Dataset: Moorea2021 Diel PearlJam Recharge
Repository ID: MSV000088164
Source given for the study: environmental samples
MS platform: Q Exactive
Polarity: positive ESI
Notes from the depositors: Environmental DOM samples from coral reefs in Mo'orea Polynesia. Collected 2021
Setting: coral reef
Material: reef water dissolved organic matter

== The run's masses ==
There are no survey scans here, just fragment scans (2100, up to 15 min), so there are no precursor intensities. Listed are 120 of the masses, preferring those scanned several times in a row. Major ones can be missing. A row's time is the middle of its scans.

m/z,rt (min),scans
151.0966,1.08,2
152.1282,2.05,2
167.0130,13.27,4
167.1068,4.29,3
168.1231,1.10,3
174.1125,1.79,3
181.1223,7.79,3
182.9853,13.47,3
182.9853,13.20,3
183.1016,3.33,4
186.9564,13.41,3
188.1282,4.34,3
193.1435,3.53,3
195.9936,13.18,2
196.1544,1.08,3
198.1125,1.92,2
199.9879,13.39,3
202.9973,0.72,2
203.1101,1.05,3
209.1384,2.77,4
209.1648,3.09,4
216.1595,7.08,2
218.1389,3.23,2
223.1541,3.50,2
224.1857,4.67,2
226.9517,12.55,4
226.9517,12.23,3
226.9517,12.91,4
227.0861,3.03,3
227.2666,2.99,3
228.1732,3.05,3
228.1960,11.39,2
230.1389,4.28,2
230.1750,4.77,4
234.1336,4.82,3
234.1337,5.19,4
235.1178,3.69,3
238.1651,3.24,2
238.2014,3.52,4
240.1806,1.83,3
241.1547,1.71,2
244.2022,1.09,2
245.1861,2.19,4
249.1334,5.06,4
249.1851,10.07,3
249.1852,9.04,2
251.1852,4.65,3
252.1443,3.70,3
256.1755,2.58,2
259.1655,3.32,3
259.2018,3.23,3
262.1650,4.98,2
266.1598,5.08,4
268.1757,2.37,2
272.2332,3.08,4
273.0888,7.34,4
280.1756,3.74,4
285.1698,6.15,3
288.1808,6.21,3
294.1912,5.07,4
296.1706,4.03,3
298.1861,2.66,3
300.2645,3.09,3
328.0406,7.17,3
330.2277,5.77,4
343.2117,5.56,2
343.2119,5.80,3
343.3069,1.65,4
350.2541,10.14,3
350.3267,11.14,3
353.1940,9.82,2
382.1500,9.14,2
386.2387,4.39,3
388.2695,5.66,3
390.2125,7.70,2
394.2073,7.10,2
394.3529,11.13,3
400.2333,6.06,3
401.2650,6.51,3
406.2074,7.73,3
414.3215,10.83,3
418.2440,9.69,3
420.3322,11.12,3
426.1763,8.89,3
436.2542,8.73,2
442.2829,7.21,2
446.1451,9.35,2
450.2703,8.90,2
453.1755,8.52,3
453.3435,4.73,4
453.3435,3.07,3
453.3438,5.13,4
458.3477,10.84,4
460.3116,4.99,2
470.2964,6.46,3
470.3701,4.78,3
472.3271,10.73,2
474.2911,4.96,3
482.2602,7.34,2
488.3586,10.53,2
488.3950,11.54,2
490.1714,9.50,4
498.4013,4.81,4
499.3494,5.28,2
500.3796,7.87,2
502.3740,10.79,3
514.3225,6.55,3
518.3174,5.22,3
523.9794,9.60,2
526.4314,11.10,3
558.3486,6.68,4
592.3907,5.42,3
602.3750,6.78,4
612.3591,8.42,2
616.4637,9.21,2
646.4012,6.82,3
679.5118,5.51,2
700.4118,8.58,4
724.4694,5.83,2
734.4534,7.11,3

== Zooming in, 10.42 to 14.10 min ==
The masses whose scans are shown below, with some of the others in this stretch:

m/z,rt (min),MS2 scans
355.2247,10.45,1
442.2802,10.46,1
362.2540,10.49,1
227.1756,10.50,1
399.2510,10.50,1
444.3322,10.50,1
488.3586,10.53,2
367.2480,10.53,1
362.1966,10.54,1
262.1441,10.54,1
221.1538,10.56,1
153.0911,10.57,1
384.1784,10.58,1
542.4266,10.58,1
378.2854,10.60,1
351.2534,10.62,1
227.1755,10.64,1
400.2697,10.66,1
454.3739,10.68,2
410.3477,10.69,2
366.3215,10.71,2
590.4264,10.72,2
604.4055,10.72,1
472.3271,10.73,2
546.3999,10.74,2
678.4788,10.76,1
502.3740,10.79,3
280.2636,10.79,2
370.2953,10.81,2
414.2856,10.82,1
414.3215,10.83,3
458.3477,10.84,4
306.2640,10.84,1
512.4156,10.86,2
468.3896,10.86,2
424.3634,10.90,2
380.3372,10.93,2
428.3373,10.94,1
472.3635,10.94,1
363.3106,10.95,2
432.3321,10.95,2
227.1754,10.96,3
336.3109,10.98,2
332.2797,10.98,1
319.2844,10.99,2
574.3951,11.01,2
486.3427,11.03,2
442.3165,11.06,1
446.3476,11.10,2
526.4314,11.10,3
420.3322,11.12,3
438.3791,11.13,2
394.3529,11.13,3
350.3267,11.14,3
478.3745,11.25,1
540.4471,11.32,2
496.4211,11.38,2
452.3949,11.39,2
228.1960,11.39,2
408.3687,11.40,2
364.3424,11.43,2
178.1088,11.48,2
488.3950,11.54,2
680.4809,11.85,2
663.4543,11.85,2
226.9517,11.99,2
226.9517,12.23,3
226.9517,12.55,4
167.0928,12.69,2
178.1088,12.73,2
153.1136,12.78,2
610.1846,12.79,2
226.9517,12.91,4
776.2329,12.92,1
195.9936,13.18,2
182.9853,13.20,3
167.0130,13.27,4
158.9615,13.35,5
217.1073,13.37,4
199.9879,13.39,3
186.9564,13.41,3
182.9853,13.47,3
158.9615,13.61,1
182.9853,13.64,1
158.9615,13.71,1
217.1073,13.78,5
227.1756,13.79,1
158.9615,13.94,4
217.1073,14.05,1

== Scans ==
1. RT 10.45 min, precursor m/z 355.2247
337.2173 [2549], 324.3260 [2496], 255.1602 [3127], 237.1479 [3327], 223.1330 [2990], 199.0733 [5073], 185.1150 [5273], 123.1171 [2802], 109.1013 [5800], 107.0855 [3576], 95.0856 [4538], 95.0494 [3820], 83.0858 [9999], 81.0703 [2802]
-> C21H32NaO3+; most likely C21H32O3 as [M+Na]+. No structure assigned. Estimated probability 0.93.
Peak formulas, by exact mass: 237.1479: C14H21O3+; 223.1330: C13H19O3+; 199.0733: C11H12NaO2+; 185.1150: C8H18NaO3+; 123.1171: C9H15+; 109.1013: C8H13+; 107.0855: C8H11+; 95.0856: C7H11+; 95.0494: C6H7O+; 83.0858: C6H11+; 81.0703: C6H9+

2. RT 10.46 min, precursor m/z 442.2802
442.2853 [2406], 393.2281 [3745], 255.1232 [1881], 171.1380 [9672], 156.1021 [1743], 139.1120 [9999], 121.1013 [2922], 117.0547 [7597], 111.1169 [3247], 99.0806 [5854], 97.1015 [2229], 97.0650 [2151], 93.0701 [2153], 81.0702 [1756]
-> C23H40NO7+; most likely C23H36O7 as [M+NH4]+. No structure assigned. Estimated probability 0.94.
Peak formulas, by exact mass: 442.2853: C23H40NO7+ (precursor); 393.2281: C22H33O6+; 255.1232: C13H19O5+; 171.1380: C10H19O2+; 156.1021: C8H14NO2+; 139.1120: C9H15O+; 121.1013: C9H13+; 117.0547: C5H9O3+; 111.1169: C8H15+; 99.0806: C6H11O+; 97.1015: C7H13+; 97.0650: C6H9O+; 93.0701: C7H9+; 81.0702: C6H9+

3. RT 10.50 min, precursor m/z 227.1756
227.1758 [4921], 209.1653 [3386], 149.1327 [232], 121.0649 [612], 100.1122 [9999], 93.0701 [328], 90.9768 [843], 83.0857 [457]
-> Composition C12H23N2O2+; not identified further. Estimated probability 1.00.
Peak formulas, by exact mass: 227.1758: C12H23N2O2+ (precursor); 209.1653: C12H21N2O+ (H2O lost); 121.0649: C8H9O+; 100.1122: C6H14N+; 83.0857: C6H11+

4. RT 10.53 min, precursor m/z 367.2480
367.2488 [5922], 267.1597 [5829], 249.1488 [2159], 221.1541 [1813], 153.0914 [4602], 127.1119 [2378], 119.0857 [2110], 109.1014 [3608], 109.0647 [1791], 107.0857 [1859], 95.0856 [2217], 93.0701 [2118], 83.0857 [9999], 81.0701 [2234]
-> C21H35O5+; most likely C21H34O5 as [M+H]+. No structure assigned. Estimated probability 0.75.
Peak formulas, by exact mass: 367.2488: C21H35O5+ (precursor); 267.1597: C15H23O4+; 249.1488: C15H21O3+; 221.1541: C14H21O2+; 153.0914: C9H13O2+; 127.1119: C8H15O+; 119.0857: C9H11+; 109.1014: C8H13+; 109.0647: C7H9O+; 107.0857: C8H11+; 95.0856: C7H11+; 93.0701: C7H9+; 83.0857: C6H11+; 81.0701: C6H9+

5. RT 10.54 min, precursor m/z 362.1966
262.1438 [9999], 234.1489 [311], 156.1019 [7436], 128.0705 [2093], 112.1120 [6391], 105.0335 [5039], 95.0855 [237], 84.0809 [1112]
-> Composition C20H28NO5+; not identified further. Estimated probability 1.00.
Peak formulas, by exact mass: 262.1438: C15H20NO3+; 156.1019: C8H14NO2+; 128.0705: C6H10NO2+; 112.1120: C7H14N+; 105.0335: C7H5O+; 84.0809: C5H10N+

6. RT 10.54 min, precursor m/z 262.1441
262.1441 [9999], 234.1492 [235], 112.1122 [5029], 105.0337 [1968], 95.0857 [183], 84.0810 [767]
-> Composition C15H20NO3+; not identified further. Estimated probability 0.99.
Peak formulas, by exact mass: 262.1441: C15H20NO3+ (precursor); 234.1492: C14H20NO2+ (CO lost); 112.1122: C7H14N+; 105.0337: C7H5O+; 84.0810: C5H10N+

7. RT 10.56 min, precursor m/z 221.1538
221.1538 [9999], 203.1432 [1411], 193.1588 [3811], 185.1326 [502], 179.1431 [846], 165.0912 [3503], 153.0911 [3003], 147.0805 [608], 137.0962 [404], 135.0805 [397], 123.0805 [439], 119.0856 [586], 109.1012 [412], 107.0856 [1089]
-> Composition C14H21O2+; not identified further. Estimated probability 1.00.
Peak formulas, by exact mass: 221.1538: C14H21O2+ (precursor); 203.1432: C14H19O+ (H2O lost); 193.1588: C13H21O+ (CO lost); 185.1326: C14H17+ (2 H2O lost); 179.1431: C12H19O+ (C2H2O lost); 165.0912: C10H13O2+ (C4H8 lost); 153.0911: C9H13O2+ (C5H8 lost); 147.0805: C10H11O+ (C4H10O lost); 137.0962: C9H13O+ (C5H8O lost); 135.0805: C9H11O+ (C5H10O lost); 123.0805: C8H11O+ (C6H10O lost); 119.0856: C9H11+; 109.1012: C8H13+; 107.0856: C8H11+

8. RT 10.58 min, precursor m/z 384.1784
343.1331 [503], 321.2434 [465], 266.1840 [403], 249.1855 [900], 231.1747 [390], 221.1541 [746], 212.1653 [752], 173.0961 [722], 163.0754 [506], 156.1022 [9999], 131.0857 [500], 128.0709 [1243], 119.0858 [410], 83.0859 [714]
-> C20H27NNaO5+; most likely C20H27NO5 as [M+Na]+. No structure assigned. This ion alone may not settle the call. Estimated probability 0.86.
Peak formulas, by exact mass: 249.1855: C16H25O2+; 221.1541: C14H21O2+; 212.1653: C12H22NO2+; 173.0961: C12H13O+; 163.0754: C10H11O2+; 156.1022: C8H14NO2+; 131.0857: C10H11+; 128.0709: C6H10NO2+; 119.0858: C9H11+; 83.0859: C6H11+

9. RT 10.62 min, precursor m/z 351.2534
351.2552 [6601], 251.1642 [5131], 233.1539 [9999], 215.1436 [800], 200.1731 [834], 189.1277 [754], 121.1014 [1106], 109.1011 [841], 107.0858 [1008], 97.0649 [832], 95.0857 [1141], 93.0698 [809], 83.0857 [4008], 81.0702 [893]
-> Composition C21H35O4+; not identified further. Estimated probability 0.99.
Peak formulas, by exact mass: 351.2552: C21H35O4+ (precursor); 251.1642: C15H23O3+; 233.1539: C15H21O2+; 189.1277: C13H17O+; 121.1014: C9H13+; 109.1011: C8H13+; 107.0858: C8H11+; 97.0649: C6H9O+; 95.0857: C7H11+; 93.0698: C7H9+; 83.0857: C6H11+; 81.0702: C6H9+

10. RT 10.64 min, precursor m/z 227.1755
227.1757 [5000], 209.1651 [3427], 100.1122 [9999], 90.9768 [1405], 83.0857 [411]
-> Composition C12H23N2O2+; not identified further. Estimated probability 1.00.
Peak formulas, by exact mass: 227.1757: C12H23N2O2+ (precursor); 209.1651: C12H21N2O+ (H2O lost); 100.1122: C6H14N+; 83.0857: C6H11+

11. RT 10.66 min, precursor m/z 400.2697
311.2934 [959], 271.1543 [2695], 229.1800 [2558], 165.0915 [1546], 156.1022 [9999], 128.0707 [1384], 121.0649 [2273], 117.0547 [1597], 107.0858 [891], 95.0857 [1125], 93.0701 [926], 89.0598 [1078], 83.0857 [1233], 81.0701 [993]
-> Composition C21H38NO6+; not identified further. Estimated probability 0.95.
Peak formulas, by exact mass: 271.1543: C14H23O5+; 229.1800: C13H25O3+; 165.0915: C10H13O2+; 156.1022: C8H14NO2+; 121.0649: C8H9O+; 117.0547: C5H9O3+; 107.0858: C8H11+; 95.0857: C7H11+; 93.0701: C7H9+; 83.0857: C6H11+; 81.0701: C6H9+

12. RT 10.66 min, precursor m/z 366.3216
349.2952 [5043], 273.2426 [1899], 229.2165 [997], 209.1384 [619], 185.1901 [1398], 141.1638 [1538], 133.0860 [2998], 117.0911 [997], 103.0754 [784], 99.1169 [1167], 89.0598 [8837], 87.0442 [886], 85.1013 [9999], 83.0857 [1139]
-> C19H44NO5+; most likely C19H40O5 as [M+NH4]+. No structure assigned. Estimated probability 0.99.
Peak formulas, by exact mass: 349.2952: C19H41O5+ (NH3 lost); 273.2426: C16H33O3+; 209.1384: C9H21O5+; 185.1901: C12H25O+; 141.1638: C10H21+; 117.0911: C6H13O2+; 103.0754: C5H11O2+; 99.1169: C7H15+; 87.0442: C4H7O2+; 85.1013: C6H13+; 83.0857: C6H11+

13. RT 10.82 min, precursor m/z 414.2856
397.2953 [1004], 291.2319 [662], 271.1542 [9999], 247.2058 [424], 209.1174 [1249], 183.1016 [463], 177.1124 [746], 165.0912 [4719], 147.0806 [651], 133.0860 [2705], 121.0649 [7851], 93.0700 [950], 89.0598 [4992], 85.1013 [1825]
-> Composition C22H40NO6+; not identified further. Estimated probability 0.95.
Peak formulas, by exact mass: 291.2319: C19H31O2+; 271.1542: C14H23O5+; 247.2058: C17H27O+; 209.1174: C12H17O3+; 183.1016: C10H15O3+; 165.0912: C10H13O2+; 147.0806: C10H11O+; 121.0649: C8H9O+; 93.0700: C7H9+; 85.1013: C6H13+

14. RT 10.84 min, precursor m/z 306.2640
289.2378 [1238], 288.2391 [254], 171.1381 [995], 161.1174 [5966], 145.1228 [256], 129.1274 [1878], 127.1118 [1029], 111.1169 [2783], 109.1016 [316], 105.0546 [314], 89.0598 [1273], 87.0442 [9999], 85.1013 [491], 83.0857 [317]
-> C16H36NO4+; most likely C16H32O4 as [M+NH4]+. No structure assigned. Estimated probability 0.88.
Peak formulas, by exact mass: 289.2378: C16H33O4+ (NH3 lost); 161.1174: C8H17O3+; 129.1274: C8H17O+; 127.1118: C8H15O+; 111.1169: C8H15+; 87.0442: C4H7O2+; 85.1013: C6H13+

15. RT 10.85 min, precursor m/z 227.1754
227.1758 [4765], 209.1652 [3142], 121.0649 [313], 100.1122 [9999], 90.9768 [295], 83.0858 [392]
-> Composition C12H23N2O2+; not identified further. Estimated probability 1.00.
Peak formulas, by exact mass: 227.1758: C12H23N2O2+ (precursor); 209.1652: C12H21N2O+ (H2O lost); 100.1122: C6H14N+

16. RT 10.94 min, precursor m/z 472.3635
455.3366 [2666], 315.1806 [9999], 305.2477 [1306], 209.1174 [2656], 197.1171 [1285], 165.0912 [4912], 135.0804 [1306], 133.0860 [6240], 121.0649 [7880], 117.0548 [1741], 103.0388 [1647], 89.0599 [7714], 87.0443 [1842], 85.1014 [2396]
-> Composition C26H50NO6+; not identified further. Estimated probability 1.00.
Peak formulas, by exact mass: 455.3366: C26H47O6+ (NH3 lost); 315.1806: C16H27O6+; 209.1174: C12H17O3+; 197.1171: C11H17O3+; 165.0912: C10H13O2+; 135.0804: C9H11O+; 121.0649: C8H9O+; 117.0548: C5H9O3+; 103.0388: C4H7O3+; 87.0443: C4H7O2+; 85.1014: C6H13+

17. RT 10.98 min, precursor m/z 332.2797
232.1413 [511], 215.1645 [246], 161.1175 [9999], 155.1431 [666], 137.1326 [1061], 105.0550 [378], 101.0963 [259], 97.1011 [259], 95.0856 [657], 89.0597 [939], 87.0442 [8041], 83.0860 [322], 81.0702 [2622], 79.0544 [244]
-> Composition C18H38NO4+; not identified further. Estimated probability 0.96.
Peak formulas, by exact mass: 161.1175: C8H17O3+; 155.1431: C10H19O+; 137.1326: C10H17+; 95.0856: C7H11+; 87.0442: C4H7O2+; 81.0702: C6H9+

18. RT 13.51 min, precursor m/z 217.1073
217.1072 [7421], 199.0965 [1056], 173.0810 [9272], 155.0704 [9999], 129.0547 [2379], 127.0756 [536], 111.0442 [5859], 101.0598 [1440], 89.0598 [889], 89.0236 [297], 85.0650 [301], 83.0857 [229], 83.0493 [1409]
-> Tentatively Lactone G (AA-DEG), O=C1CCCCC(=O)OCCOCCO1 or a related isomer (C10H16O5, [M+H]+). Estimated probability 0.63.
Peak formulas, by exact mass: 217.1072: C10H17O5+ (precursor); 199.0965: C10H15O4+ (H2O lost); 173.0810: C8H13O4+ (C2H4O lost); 155.0704: C8H11O3+ (C2H6O2 lost); 129.0547: C6H9O3+ (C4H8O2 lost); 127.0756: C7H11O2+ (C3H6O3 lost); 111.0442: C6H7O2+; 101.0598: C5H9O2+; 89.0598: C4H9O2+; 83.0493: C5H7O+
Possible structures for C10H16O5 [M+H]+ (probability): Lactone G (AA-DEG), O=C1CCCCC(=O)OCCOCCO1: 0.31; other: 0.69

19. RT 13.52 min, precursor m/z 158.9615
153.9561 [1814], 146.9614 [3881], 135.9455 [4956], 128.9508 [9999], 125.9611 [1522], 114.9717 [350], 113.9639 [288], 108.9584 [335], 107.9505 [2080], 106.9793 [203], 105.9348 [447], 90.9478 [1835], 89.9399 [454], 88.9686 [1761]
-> Reads as salt cluster ion. Estimated probability 0.80.

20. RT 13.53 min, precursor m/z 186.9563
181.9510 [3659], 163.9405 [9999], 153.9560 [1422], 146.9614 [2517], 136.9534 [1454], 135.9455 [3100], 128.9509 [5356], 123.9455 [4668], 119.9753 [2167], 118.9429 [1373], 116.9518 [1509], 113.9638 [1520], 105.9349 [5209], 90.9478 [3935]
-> Reads as inorganic or metal-containing ion. Estimated probability 0.80.

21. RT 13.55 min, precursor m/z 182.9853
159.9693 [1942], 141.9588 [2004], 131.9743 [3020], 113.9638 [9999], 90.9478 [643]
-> Reads as inorganic or metal-containing ion. Estimated probability 0.80.

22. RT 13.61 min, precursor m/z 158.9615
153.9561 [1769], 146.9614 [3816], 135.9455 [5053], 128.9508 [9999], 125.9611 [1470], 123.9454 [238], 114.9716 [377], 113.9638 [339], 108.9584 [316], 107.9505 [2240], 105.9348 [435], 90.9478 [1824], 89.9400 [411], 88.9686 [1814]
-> Reads as salt cluster ion. Estimated probability 0.80.

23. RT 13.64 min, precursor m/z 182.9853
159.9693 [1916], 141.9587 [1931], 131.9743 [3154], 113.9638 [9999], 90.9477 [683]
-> Reads as inorganic or metal-containing ion. Estimated probability 0.80.

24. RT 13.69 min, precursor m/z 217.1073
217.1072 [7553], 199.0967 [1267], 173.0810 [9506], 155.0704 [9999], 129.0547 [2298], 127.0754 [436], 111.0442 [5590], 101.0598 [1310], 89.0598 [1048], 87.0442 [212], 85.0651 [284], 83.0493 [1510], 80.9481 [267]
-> Tentatively Lactone G (AA-DEG), O=C1CCCCC(=O)OCCOCCO1 or a related isomer (C10H16O5, [M+H]+). Estimated probability 0.62.
Peak formulas, by exact mass: 217.1072: C10H17O5+ (precursor); 199.0967: C10H15O4+ (H2O lost); 173.0810: C8H13O4+ (C2H4O lost); 155.0704: C8H11O3+ (C2H6O2 lost); 129.0547: C6H9O3+ (C4H8O2 lost); 127.0754: C7H11O2+ (C3H6O3 lost); 111.0442: C6H7O2+; 101.0598: C5H9O2+; 89.0598: C4H9O2+; 83.0493: C5H7O+
Possible structures for C10H16O5 [M+H]+ (probability): Lactone G (AA-DEG), O=C1CCCCC(=O)OCCOCCO1: 0.31; other: 0.69

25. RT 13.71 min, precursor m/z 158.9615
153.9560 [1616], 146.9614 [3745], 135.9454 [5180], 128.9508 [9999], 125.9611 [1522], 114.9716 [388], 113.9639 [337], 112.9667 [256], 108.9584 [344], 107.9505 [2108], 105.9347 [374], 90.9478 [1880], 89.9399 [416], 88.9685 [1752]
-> Reads as salt cluster ion. Estimated probability 0.80.

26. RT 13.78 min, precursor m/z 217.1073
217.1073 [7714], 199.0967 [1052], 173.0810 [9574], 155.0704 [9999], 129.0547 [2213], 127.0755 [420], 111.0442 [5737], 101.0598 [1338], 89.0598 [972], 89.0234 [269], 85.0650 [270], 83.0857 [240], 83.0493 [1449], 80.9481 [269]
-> Tentatively Lactone G (AA-DEG), O=C1CCCCC(=O)OCCOCCO1 or a related isomer (C10H16O5, [M+H]+). Estimated probability 0.63.
Peak formulas, by exact mass: 217.1073: C10H17O5+ (precursor); 199.0967: C10H15O4+ (H2O lost); 173.0810: C8H13O4+ (C2H4O lost); 155.0704: C8H11O3+ (C2H6O2 lost); 129.0547: C6H9O3+ (C4H8O2 lost); 127.0755: C7H11O2+ (C3H6O3 lost); 111.0442: C6H7O2+; 101.0598: C5H9O2+; 89.0598: C4H9O2+; 83.0493: C5H7O+
Possible structures for C10H16O5 [M+H]+ (probability): Lactone G (AA-DEG), O=C1CCCCC(=O)OCCOCCO1: 0.31; other: 0.69

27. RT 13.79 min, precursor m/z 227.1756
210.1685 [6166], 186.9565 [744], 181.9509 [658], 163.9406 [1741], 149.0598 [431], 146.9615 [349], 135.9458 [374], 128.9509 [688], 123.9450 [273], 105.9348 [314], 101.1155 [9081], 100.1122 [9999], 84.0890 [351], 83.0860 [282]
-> Tentative composition C12H23N2O2+. Some main peaks are unassigned, so the spectrum may be mixed.

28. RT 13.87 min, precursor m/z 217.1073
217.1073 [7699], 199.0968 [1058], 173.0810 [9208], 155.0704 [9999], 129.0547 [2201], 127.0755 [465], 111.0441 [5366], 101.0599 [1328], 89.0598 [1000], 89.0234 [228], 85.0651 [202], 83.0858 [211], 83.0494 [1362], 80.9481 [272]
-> Tentatively Lactone G (AA-DEG), O=C1CCCCC(=O)OCCOCCO1 or a related isomer (C10H16O5, [M+H]+). Estimated probability 0.63.
Peak formulas, by exact mass: 217.1073: C10H17O5+ (precursor); 199.0968: C10H15O4+ (H2O lost); 173.0810: C8H13O4+ (C2H4O lost); 155.0704: C8H11O3+ (C2H6O2 lost); 129.0547: C6H9O3+ (C4H8O2 lost); 127.0755: C7H11O2+ (C3H6O3 lost); 111.0441: C6H7O2+; 101.0599: C5H9O2+; 89.0598: C4H9O2+; 83.0494: C5H7O+
Possible structures for C10H16O5 [M+H]+ (probability): Lactone G (AA-DEG), O=C1CCCCC(=O)OCCOCCO1: 0.31; other: 0.69

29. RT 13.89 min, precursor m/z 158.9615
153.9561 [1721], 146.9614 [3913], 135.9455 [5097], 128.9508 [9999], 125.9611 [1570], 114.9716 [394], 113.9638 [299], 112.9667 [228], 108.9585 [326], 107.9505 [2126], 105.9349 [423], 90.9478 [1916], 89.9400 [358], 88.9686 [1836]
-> Reads as salt cluster ion. Estimated probability 0.80.

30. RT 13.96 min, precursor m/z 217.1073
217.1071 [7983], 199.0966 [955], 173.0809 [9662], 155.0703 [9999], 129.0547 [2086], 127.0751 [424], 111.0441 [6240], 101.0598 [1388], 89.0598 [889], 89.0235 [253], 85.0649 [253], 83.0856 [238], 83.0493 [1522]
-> Tentatively Lactone G (AA-DEG), O=C1CCCCC(=O)OCCOCCO1 or a related isomer (C10H16O5, [M+H]+). Estimated probability 0.63.
Peak formulas, by exact mass: 217.1071: C10H17O5+ (precursor); 199.0966: C10H15O4+ (H2O lost); 173.0809: C8H13O4+ (C2H4O lost); 155.0703: C8H11O3+ (C2H6O2 lost); 129.0547: C6H9O3+ (C4H8O2 lost); 127.0751: C7H11O2+ (C3H6O3 lost); 111.0441: C6H7O2+; 101.0598: C5H9O2+; 89.0598: C4H9O2+; 83.0493: C5H7O+
Possible structures for C10H16O5 [M+H]+ (probability): Lactone G (AA-DEG), O=C1CCCCC(=O)OCCOCCO1: 0.31; other: 0.69

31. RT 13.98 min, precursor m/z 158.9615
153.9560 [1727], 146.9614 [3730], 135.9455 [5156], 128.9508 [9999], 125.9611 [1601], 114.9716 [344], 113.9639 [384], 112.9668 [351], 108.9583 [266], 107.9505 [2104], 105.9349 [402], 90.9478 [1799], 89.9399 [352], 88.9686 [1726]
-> Reads as salt cluster ion. Estimated probability 0.80.

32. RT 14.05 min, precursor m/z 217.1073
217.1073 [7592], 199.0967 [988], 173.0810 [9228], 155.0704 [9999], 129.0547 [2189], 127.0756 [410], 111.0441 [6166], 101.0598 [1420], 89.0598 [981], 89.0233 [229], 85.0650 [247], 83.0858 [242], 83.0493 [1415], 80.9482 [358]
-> Tentatively Lactone G (AA-DEG), O=C1CCCCC(=O)OCCOCCO1 or a related isomer (C10H16O5, [M+H]+). Estimated probability 0.62.
Peak formulas, by exact mass: 217.1073: C10H17O5+ (precursor); 199.0967: C10H15O4+ (H2O lost); 173.0810: C8H13O4+ (C2H4O lost); 155.0704: C8H11O3+ (C2H6O2 lost); 129.0547: C6H9O3+ (C4H8O2 lost); 127.0756: C7H11O2+ (C3H6O3 lost); 111.0441: C6H7O2+; 101.0598: C5H9O2+; 89.0598: C4H9O2+; 83.0493: C5H7O+
Possible structures for C10H16O5 [M+H]+ (probability): Lactone G (AA-DEG), O=C1CCCCC(=O)OCCOCCO1: 0.31; other: 0.69

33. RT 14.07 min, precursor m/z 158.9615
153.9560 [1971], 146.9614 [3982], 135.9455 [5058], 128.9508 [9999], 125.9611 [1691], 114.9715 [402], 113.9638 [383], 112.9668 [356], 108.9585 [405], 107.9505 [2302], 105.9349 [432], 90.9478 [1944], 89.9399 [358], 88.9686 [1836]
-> Reads as salt cluster ion. Estimated probability 0.80.

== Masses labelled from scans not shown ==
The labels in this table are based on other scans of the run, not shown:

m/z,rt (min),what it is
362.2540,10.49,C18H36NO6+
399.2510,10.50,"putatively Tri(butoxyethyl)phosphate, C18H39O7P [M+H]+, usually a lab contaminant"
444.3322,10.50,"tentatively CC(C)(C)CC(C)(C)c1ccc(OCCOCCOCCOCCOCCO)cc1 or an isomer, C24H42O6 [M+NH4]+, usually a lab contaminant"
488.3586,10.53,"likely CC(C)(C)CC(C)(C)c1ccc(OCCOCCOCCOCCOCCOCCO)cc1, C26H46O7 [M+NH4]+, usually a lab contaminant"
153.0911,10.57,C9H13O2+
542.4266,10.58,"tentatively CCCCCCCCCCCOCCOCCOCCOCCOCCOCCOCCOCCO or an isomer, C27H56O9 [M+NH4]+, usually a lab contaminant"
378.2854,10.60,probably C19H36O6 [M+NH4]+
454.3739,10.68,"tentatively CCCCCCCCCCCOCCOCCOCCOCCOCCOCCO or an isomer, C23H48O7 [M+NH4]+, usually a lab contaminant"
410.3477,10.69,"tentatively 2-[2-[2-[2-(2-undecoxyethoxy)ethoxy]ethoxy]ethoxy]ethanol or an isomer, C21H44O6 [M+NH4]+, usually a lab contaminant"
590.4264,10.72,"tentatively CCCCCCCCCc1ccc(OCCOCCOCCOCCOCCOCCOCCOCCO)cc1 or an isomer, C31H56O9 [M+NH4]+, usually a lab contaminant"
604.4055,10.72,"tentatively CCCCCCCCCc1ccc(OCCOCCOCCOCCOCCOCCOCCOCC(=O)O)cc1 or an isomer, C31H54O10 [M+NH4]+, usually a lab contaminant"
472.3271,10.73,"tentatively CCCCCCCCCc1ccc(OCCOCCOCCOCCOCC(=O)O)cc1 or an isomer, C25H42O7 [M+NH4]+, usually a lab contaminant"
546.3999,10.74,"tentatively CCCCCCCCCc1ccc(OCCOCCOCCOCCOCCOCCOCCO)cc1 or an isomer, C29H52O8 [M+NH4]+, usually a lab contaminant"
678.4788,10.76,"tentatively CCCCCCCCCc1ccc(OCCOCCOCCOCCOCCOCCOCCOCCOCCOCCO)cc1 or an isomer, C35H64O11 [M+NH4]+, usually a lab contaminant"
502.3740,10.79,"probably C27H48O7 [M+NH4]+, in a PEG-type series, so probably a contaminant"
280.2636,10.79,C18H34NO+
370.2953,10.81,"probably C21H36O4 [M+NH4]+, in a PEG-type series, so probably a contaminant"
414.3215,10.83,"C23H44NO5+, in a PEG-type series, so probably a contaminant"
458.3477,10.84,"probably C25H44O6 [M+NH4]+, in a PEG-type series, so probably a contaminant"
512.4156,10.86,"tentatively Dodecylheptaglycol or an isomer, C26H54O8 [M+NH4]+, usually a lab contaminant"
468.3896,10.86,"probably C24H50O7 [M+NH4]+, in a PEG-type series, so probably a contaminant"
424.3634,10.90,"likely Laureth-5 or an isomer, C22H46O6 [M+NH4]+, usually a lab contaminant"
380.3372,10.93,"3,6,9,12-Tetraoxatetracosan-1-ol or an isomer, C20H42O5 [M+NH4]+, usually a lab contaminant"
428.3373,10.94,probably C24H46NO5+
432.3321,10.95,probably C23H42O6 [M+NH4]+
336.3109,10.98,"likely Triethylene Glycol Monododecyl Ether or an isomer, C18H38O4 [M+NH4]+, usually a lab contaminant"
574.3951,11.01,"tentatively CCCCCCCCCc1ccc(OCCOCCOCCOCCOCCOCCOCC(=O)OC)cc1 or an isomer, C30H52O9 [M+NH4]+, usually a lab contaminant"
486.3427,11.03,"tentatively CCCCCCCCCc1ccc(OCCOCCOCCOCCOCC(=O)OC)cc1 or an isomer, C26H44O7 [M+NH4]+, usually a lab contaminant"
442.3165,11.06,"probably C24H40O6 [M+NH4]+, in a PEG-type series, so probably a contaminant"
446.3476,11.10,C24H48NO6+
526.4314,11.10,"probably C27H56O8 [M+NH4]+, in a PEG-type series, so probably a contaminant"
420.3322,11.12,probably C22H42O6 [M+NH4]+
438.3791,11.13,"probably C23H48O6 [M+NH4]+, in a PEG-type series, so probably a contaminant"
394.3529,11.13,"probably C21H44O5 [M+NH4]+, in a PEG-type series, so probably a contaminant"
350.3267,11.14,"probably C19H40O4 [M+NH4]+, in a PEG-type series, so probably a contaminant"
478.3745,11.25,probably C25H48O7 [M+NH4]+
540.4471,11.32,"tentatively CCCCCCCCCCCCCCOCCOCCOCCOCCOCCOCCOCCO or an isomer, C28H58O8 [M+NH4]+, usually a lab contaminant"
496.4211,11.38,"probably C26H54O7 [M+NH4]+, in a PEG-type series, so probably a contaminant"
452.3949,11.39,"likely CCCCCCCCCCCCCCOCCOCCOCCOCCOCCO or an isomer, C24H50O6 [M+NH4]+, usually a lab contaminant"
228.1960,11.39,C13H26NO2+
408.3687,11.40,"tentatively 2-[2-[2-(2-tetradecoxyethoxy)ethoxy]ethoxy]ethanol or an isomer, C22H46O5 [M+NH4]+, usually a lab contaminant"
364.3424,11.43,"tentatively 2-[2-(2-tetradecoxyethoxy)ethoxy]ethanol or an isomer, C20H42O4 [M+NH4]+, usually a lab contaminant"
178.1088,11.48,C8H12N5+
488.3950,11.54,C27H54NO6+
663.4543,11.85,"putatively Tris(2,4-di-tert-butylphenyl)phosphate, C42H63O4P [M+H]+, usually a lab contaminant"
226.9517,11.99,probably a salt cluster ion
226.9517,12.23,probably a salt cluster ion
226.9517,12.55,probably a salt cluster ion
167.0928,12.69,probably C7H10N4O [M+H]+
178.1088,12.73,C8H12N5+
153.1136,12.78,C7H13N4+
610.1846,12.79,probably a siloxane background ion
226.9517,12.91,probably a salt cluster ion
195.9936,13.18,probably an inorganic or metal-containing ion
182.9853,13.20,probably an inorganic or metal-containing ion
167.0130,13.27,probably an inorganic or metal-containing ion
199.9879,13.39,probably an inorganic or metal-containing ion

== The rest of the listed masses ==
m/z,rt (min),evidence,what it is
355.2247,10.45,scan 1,probably C21H32O3 [M+Na]+
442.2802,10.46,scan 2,probably C23H36O7 [M+NH4]+
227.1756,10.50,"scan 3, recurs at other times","C12H23N2O2+ (perhaps background, or a peak's tail)"
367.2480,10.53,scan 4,probably C21H34O5 [M+H]+
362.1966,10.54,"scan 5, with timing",probably [M+H]+ of the molecule that gives 384.1784 (C20H27NO5)
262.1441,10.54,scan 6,C15H20NO3+
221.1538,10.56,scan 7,C14H21O2+
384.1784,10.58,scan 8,probably C20H27NO5 [M+Na]+
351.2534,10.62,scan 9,C21H35O4+
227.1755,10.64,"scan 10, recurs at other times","C12H23N2O2+ (perhaps background, or a peak's tail)"
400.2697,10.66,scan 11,C21H38NO6+
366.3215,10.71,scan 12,"probably C19H40O5 [M+NH4]+, in a PEG-type series, so probably a contaminant"
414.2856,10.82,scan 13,C22H40NO6+
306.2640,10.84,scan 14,probably C16H32O4 [M+NH4]+
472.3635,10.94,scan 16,C26H50NO6+
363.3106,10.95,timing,"probably [M+H]+ of the molecule that gives 380.3372 (3,6,9,12-Tetraoxatetracosan-1-ol or an isomer), usually a lab contaminant"
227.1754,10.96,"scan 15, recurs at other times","C12H23N2O2+ (perhaps background, or a peak's tail)"
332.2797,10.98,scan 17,C18H38NO4+
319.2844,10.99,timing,"probably [M+H]+ of the molecule that gives 336.3109 (likely Triethylene Glycol Monododecyl Ether or an isomer), usually a lab contaminant"
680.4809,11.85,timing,"probably [M+NH4]+ of the molecule that gives 663.4543 (putatively Tris(2,4-di-tert-butylphenyl)phosphate), usually a lab contaminant"
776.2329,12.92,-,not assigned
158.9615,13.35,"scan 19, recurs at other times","probably a salt cluster ion (perhaps background, or a peak's tail)"
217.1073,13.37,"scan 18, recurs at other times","tentatively Lactone G (AA-DEG) or an isomer, C10H16O5 [M+H]+, usually a lab contaminant (perhaps background, or a peak's tail)"
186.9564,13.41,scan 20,probably an inorganic or metal-containing ion
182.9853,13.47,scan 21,probably an inorganic or metal-containing ion
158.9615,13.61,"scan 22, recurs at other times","probably a salt cluster ion (perhaps background, or a peak's tail)"
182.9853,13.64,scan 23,probably an inorganic or metal-containing ion
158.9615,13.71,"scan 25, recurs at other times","probably a salt cluster ion (perhaps background, or a peak's tail)"
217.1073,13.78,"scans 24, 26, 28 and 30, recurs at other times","tentatively Lactone G (AA-DEG) or an isomer, C10H16O5 [M+H]+, usually a lab contaminant (perhaps background, or a peak's tail)"
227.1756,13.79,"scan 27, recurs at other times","tentatively C12H23N2O2+ (the spectrum may be mixed) (perhaps background, or a peak's tail)"
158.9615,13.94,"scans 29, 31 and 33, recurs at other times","probably a salt cluster ion (perhaps background, or a peak's tail)"
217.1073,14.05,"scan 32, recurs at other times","tentatively Lactone G (AA-DEG) or an isomer, C10H16O5 [M+H]+, usually a lab contaminant (perhaps background, or a peak's tail)"

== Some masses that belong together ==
- At 10.58 min, 2 masses probably come from one molecule, C20H27NO5: 384.1784 [M+Na]+ and 362.1966 [M+H]+.
- At 10.93 min, 2 masses probably come from one molecule, 3,6,9,12-Tetraoxatetracosan-1-ol or an isomer (C20H42O5), usually a lab contaminant: 380.3372 [M+NH4]+ and 363.3106 [M+H]+.
- At 10.98 min, 2 masses probably come from one molecule, likely Triethylene Glycol Monododecyl Ether or an isomer (C18H38O4), usually a lab contaminant: 336.3109 [M+NH4]+ and 319.2844 [M+H]+.
- At 11.85 min, 2 masses probably come from one molecule, putatively Tris(2,4-di-tert-butylphenyl)phosphate (C42H63O4P), usually a lab contaminant: 663.4543 [M+H]+ and 680.4809 [M+NH4]+.